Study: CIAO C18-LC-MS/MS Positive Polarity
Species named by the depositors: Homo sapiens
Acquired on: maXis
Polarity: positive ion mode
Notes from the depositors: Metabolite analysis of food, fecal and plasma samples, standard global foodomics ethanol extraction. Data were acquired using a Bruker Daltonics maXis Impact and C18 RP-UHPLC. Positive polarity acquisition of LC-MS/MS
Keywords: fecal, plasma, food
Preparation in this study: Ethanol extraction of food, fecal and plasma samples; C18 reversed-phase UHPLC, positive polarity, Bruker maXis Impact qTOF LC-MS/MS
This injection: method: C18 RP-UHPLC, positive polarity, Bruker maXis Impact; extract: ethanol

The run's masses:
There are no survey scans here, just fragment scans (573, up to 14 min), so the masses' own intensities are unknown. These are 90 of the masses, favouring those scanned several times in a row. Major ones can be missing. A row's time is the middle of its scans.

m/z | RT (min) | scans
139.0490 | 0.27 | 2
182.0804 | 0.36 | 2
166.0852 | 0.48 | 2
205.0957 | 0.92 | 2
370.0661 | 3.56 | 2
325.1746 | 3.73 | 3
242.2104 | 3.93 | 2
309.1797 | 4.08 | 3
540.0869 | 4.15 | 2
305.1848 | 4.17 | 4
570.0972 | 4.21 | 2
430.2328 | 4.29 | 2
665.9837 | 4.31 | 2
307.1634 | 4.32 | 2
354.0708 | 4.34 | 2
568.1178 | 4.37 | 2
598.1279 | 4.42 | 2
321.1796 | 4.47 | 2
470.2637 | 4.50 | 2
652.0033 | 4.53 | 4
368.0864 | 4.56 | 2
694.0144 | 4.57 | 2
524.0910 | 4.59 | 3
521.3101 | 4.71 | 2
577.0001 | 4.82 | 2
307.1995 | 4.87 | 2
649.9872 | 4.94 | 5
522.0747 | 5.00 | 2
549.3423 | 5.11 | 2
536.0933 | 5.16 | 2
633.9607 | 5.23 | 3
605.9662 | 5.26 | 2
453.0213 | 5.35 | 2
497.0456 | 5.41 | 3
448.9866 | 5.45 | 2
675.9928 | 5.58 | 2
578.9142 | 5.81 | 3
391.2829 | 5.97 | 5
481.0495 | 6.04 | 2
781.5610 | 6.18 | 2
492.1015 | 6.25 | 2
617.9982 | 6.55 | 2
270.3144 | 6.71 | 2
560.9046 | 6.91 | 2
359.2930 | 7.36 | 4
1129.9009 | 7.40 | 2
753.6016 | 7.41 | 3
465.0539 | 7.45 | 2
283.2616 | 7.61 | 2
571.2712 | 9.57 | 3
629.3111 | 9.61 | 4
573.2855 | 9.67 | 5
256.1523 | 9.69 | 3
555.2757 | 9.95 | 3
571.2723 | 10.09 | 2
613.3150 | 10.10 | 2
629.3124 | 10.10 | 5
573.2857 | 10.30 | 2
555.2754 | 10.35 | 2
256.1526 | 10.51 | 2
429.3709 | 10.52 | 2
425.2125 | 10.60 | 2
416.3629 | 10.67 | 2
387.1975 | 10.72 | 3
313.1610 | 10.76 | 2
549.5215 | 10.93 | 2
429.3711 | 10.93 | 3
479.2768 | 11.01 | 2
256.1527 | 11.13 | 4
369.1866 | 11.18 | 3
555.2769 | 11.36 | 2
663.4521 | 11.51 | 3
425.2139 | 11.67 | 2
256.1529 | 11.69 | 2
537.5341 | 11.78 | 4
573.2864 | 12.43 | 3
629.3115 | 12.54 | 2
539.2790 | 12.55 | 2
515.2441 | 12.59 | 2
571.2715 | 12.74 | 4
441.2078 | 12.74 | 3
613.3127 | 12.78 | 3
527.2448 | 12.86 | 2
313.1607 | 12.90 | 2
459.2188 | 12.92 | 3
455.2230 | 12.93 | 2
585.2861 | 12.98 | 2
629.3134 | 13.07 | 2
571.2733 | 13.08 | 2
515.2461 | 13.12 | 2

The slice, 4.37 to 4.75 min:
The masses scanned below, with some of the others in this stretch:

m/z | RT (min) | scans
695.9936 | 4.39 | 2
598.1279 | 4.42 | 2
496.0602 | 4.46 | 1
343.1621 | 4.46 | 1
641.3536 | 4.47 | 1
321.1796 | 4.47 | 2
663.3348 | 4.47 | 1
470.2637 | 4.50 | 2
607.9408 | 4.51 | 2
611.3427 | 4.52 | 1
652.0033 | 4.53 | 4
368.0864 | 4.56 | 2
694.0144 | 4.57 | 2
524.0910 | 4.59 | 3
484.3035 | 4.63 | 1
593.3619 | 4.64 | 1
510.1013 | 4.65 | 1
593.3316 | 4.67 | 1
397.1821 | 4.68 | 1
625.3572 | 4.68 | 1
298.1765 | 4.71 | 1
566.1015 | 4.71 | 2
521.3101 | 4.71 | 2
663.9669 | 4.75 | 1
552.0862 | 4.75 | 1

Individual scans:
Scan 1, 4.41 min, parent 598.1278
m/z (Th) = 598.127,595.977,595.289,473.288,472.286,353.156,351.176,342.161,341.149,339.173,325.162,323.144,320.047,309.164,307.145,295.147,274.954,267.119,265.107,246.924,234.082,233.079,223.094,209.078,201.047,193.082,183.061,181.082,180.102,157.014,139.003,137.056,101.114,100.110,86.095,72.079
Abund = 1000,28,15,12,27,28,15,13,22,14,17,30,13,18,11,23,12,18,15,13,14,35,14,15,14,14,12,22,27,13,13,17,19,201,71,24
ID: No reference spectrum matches. No confident formula. Low-mass fragments fit 100.110 C6H14N+, 86.095 C5H12N+, 72.079 C4H10N+.

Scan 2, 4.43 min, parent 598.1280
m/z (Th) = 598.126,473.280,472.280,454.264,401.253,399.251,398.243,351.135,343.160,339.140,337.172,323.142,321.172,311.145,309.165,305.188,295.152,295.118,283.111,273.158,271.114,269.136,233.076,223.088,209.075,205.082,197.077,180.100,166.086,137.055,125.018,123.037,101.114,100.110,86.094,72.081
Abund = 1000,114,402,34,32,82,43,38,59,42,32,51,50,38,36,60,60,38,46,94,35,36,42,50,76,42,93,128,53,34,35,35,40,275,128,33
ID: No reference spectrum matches. No confident formula. Low-mass fragments fit 100.110 C6H14N+, 72.081 C4H10N+.

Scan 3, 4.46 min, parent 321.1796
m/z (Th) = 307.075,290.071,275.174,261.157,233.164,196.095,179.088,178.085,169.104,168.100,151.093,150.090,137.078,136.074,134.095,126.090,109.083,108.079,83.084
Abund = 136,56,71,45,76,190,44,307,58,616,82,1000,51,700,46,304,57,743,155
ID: Assigned product ions: 178.085 C10H12NO2+, 168.100 C9H14NO2+, 150.090 C9H12NO+, 136.074 C8H10NO+, 126.090 C7H12NO+, 108.079 C7H10N+. Ion formula C17H25N2O4+; adduct and structure open.

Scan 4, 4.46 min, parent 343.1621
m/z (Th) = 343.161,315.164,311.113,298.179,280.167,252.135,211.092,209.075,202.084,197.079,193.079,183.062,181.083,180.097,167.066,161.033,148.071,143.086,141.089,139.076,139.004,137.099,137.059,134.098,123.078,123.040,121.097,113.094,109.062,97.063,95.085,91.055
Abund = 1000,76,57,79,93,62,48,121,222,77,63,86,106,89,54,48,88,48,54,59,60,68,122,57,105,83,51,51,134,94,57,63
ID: Ion C17H24N2NaO4+, likely [M+Na]+ of C17H24N2O4; structure open. This ion alone may not settle the call.

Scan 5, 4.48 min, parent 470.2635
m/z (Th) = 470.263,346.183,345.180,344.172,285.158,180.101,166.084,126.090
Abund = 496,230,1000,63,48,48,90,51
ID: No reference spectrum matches. Formula candidates: C26H36N3O5+ 0.16.

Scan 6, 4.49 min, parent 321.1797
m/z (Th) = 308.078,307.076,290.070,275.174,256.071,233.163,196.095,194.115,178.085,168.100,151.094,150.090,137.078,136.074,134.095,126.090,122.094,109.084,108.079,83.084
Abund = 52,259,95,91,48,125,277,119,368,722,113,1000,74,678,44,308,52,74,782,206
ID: Appears at about the same time as scan 4, and together they fit one molecule, C17H24N2O4, as [M+Na]+ there and [M+H]+ here. That would make the ion C17H25N2O4+.

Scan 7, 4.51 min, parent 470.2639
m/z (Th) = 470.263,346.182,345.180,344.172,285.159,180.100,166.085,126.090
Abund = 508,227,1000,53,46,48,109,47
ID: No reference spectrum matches. Formula candidates: C26H36N3O5+ 0.20.

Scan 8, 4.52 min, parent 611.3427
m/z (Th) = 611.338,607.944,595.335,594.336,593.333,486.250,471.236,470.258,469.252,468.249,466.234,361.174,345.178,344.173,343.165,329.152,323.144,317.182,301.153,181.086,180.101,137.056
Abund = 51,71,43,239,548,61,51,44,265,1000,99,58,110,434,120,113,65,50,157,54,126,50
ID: Fragment formulas: 468.249 C31H34NO3+, 344.173 C22H22N3O+, 343.165 C24H23O2+, 329.152 C23H21O2+, 301.153 C17H21N2O3+, 180.101 C10H14NO2+. Ion C33H47N4O7+, likely [M+H]+ of C33H46N4O7; structure open. Likely class: Tetrapyrroles and derivatives.
Ranked candidates for C33H46N4O7 [M+H]+:
0.06 CCC1C(C=C2NC(Cc3[nH]c(CC4NC(=O)C(C(C)O)=C4C)c(C)c3CCC(=O)O)=C(CCC(=O)O)C2C)NC(=O)C1C
0.06 CC=C1C(O)NC(Cc2[nH]c(C=c3[nH]c(=C(O)C4NC(=O)C(C)C4CC)c(C)c3CCC(=O)O)c(CCC(=O)O)c2C)C1C
0.88 something else

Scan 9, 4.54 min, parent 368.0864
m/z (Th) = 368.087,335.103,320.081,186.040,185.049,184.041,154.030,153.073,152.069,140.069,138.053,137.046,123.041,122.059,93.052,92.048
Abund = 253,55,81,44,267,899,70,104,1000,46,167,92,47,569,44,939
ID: Peaks explained: 320.081 C15H12F2N3O3+, 152.069 C8H10NO2+, 138.053 C7H8NO2+, 92.048 C6H6N+. Level 2: Pantoprazole sulfide | C16H15F2N3O3S | [M+H]+ | COc1ccnc(CSc2nc3cc(OC(F)F)ccc3[nH]2)c1OC

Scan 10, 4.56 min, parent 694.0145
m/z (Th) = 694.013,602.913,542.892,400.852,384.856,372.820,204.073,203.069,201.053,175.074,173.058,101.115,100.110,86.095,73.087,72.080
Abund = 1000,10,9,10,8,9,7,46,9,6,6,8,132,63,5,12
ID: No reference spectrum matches. No confident formula. Low-mass fragments fit 100.110 C6H14N+, 86.095 C5H12N+, 72.080 C4H10N+.

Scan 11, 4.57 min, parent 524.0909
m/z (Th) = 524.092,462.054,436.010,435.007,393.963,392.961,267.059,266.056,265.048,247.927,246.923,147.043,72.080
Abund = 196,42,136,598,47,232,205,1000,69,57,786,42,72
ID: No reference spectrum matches. Formula candidates: C15H28NO15P2+ 0.14. Low-mass fragments fit 72.080 C4H10N+.

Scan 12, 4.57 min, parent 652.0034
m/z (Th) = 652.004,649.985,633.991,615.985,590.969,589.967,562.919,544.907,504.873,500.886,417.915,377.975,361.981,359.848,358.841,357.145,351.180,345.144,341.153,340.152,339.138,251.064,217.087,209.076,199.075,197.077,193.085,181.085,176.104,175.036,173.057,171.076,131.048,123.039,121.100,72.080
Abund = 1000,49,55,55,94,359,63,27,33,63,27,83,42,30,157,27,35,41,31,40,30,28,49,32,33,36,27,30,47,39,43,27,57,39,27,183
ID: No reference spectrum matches. No confident formula. Precursor loses H2O to 633.991. Low-mass fragments fit 121.100 C9H13+, 72.080 C4H10N+.

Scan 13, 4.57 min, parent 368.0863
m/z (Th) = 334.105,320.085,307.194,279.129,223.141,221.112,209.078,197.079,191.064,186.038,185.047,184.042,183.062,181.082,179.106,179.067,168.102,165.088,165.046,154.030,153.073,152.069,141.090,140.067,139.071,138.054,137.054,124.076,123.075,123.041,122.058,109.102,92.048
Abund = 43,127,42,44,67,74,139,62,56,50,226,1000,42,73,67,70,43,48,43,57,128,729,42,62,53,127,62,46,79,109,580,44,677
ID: Assigned ions: 152.069 C8H10NO2+, 92.048 C6H6N+. Level 3: C16H15F2N3O3S | [M+H]+ | Pantoprazole sulfide or isomer | COc1ccnc(CSc2nc3cc(OC(F)F)ccc3[nH]2)c1OC

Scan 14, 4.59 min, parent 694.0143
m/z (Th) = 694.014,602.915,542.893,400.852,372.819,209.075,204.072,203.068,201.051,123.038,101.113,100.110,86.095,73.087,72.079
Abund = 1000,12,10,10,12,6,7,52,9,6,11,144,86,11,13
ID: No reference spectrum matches. No confident formula. Low-mass fragments fit 100.110 C6H14N+, 86.095 C5H12N+.

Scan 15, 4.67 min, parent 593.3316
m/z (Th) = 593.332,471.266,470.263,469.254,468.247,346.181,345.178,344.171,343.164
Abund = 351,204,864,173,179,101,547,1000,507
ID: Peaks explained: 469.254 C28H37O6+, 345.178 C19H25N2O4+, 344.171 C22H22N3O+. Ion C33H45N4O6+, likely [M+H]+ of C33H44N4O6; structure open. Likely class: Tetrapyrroles and derivatives.
Ranked candidates for C33H44N4O6 [M+H]+:
0.49 Urobilinogen, CCC1=C(C)C(Cc2[nH]c(Cc3[nH]c(CC4NC(=O)C(C)=C4CC)c(C)c3CCC(=O)O)c(CCC(=O)O)c2C)NC1=O
0.03 CCC1=C(C)C(Cc2[nH]c(Cc3[nH]c(CC4NC(=O)C(CC)=C4C)c(C)c3CCC(=O)O)c(CCC(=O)O)c2C)NC1=O
0.03 CCC=C(C)C(Cc1[nH]c(C=C2N=C(CC3NC(=O)C(C)=C3CC)C(C)=C2CCC(=O)O)c(CCC(=O)O)c1C)NC=O
0.45 something else

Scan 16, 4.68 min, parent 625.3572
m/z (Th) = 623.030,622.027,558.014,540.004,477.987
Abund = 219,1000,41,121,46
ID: Ion formula C34H49N4O7+; adduct and structure open. A better scan would help confirm this. Some main peaks are unassigned, so the spectrum may be mixed.

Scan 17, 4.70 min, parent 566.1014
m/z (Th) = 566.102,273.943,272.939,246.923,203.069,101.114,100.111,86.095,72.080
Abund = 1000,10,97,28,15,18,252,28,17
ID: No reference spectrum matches. Formula candidates: C22H26NNaO13P+ 0.14. Low-mass fragments fit 100.111 C6H14N+, 86.095 C5H12N+, 72.080 C4H10N+.

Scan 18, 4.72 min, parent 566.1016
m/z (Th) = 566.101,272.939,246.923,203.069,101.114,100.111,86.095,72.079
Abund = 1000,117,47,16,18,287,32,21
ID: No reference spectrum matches. Formula candidates: C22H26NNaO13P+ 0.13. Low-mass fragments fit 100.111 C6H14N+, 86.095 C5H12N+, 72.079 C4H10N+.

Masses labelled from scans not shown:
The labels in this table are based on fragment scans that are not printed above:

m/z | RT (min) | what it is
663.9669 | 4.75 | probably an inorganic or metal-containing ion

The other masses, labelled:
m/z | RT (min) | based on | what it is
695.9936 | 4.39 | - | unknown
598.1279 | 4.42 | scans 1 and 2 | unknown
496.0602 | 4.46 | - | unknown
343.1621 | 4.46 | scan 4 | probably C17H24N2O4 [M+Na]+
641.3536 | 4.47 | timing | probably [2M+H]+ of the molecule that gives 343.1621 (C17H24N2O4)
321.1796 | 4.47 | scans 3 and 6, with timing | probably [M+H]+ of the molecule that gives 343.1621 (C17H24N2O4)
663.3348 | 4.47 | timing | probably [2M+Na]+ of the molecule that gives 343.1621 (C17H24N2O4)
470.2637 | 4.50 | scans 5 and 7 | unknown
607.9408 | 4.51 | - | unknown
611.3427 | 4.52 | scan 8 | probably C33H46N4O7 [M+H]+
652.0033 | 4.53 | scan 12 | unknown
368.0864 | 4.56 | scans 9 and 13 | putatively Pantoprazole sulfide, C16H15F2N3O3S [M+H]+
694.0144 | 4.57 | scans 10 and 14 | unknown
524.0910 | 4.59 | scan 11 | unknown
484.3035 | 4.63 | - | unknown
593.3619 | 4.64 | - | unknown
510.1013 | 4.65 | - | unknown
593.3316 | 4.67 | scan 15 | probably C33H44N4O6 [M+H]+
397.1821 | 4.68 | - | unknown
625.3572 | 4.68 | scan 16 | probably C34H49N4O7+ (the spectrum may be mixed)
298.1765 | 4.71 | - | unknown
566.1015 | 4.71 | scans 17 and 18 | unknown
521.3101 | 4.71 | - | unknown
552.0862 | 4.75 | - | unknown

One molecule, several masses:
- At 4.46 min, 4 masses probably come from one molecule, C17H24N2O4: 343.1621 [M+Na]+, 321.1796 [M+H]+, 641.3536 [2M+H]+ and 663.3348 [2M+Na]+.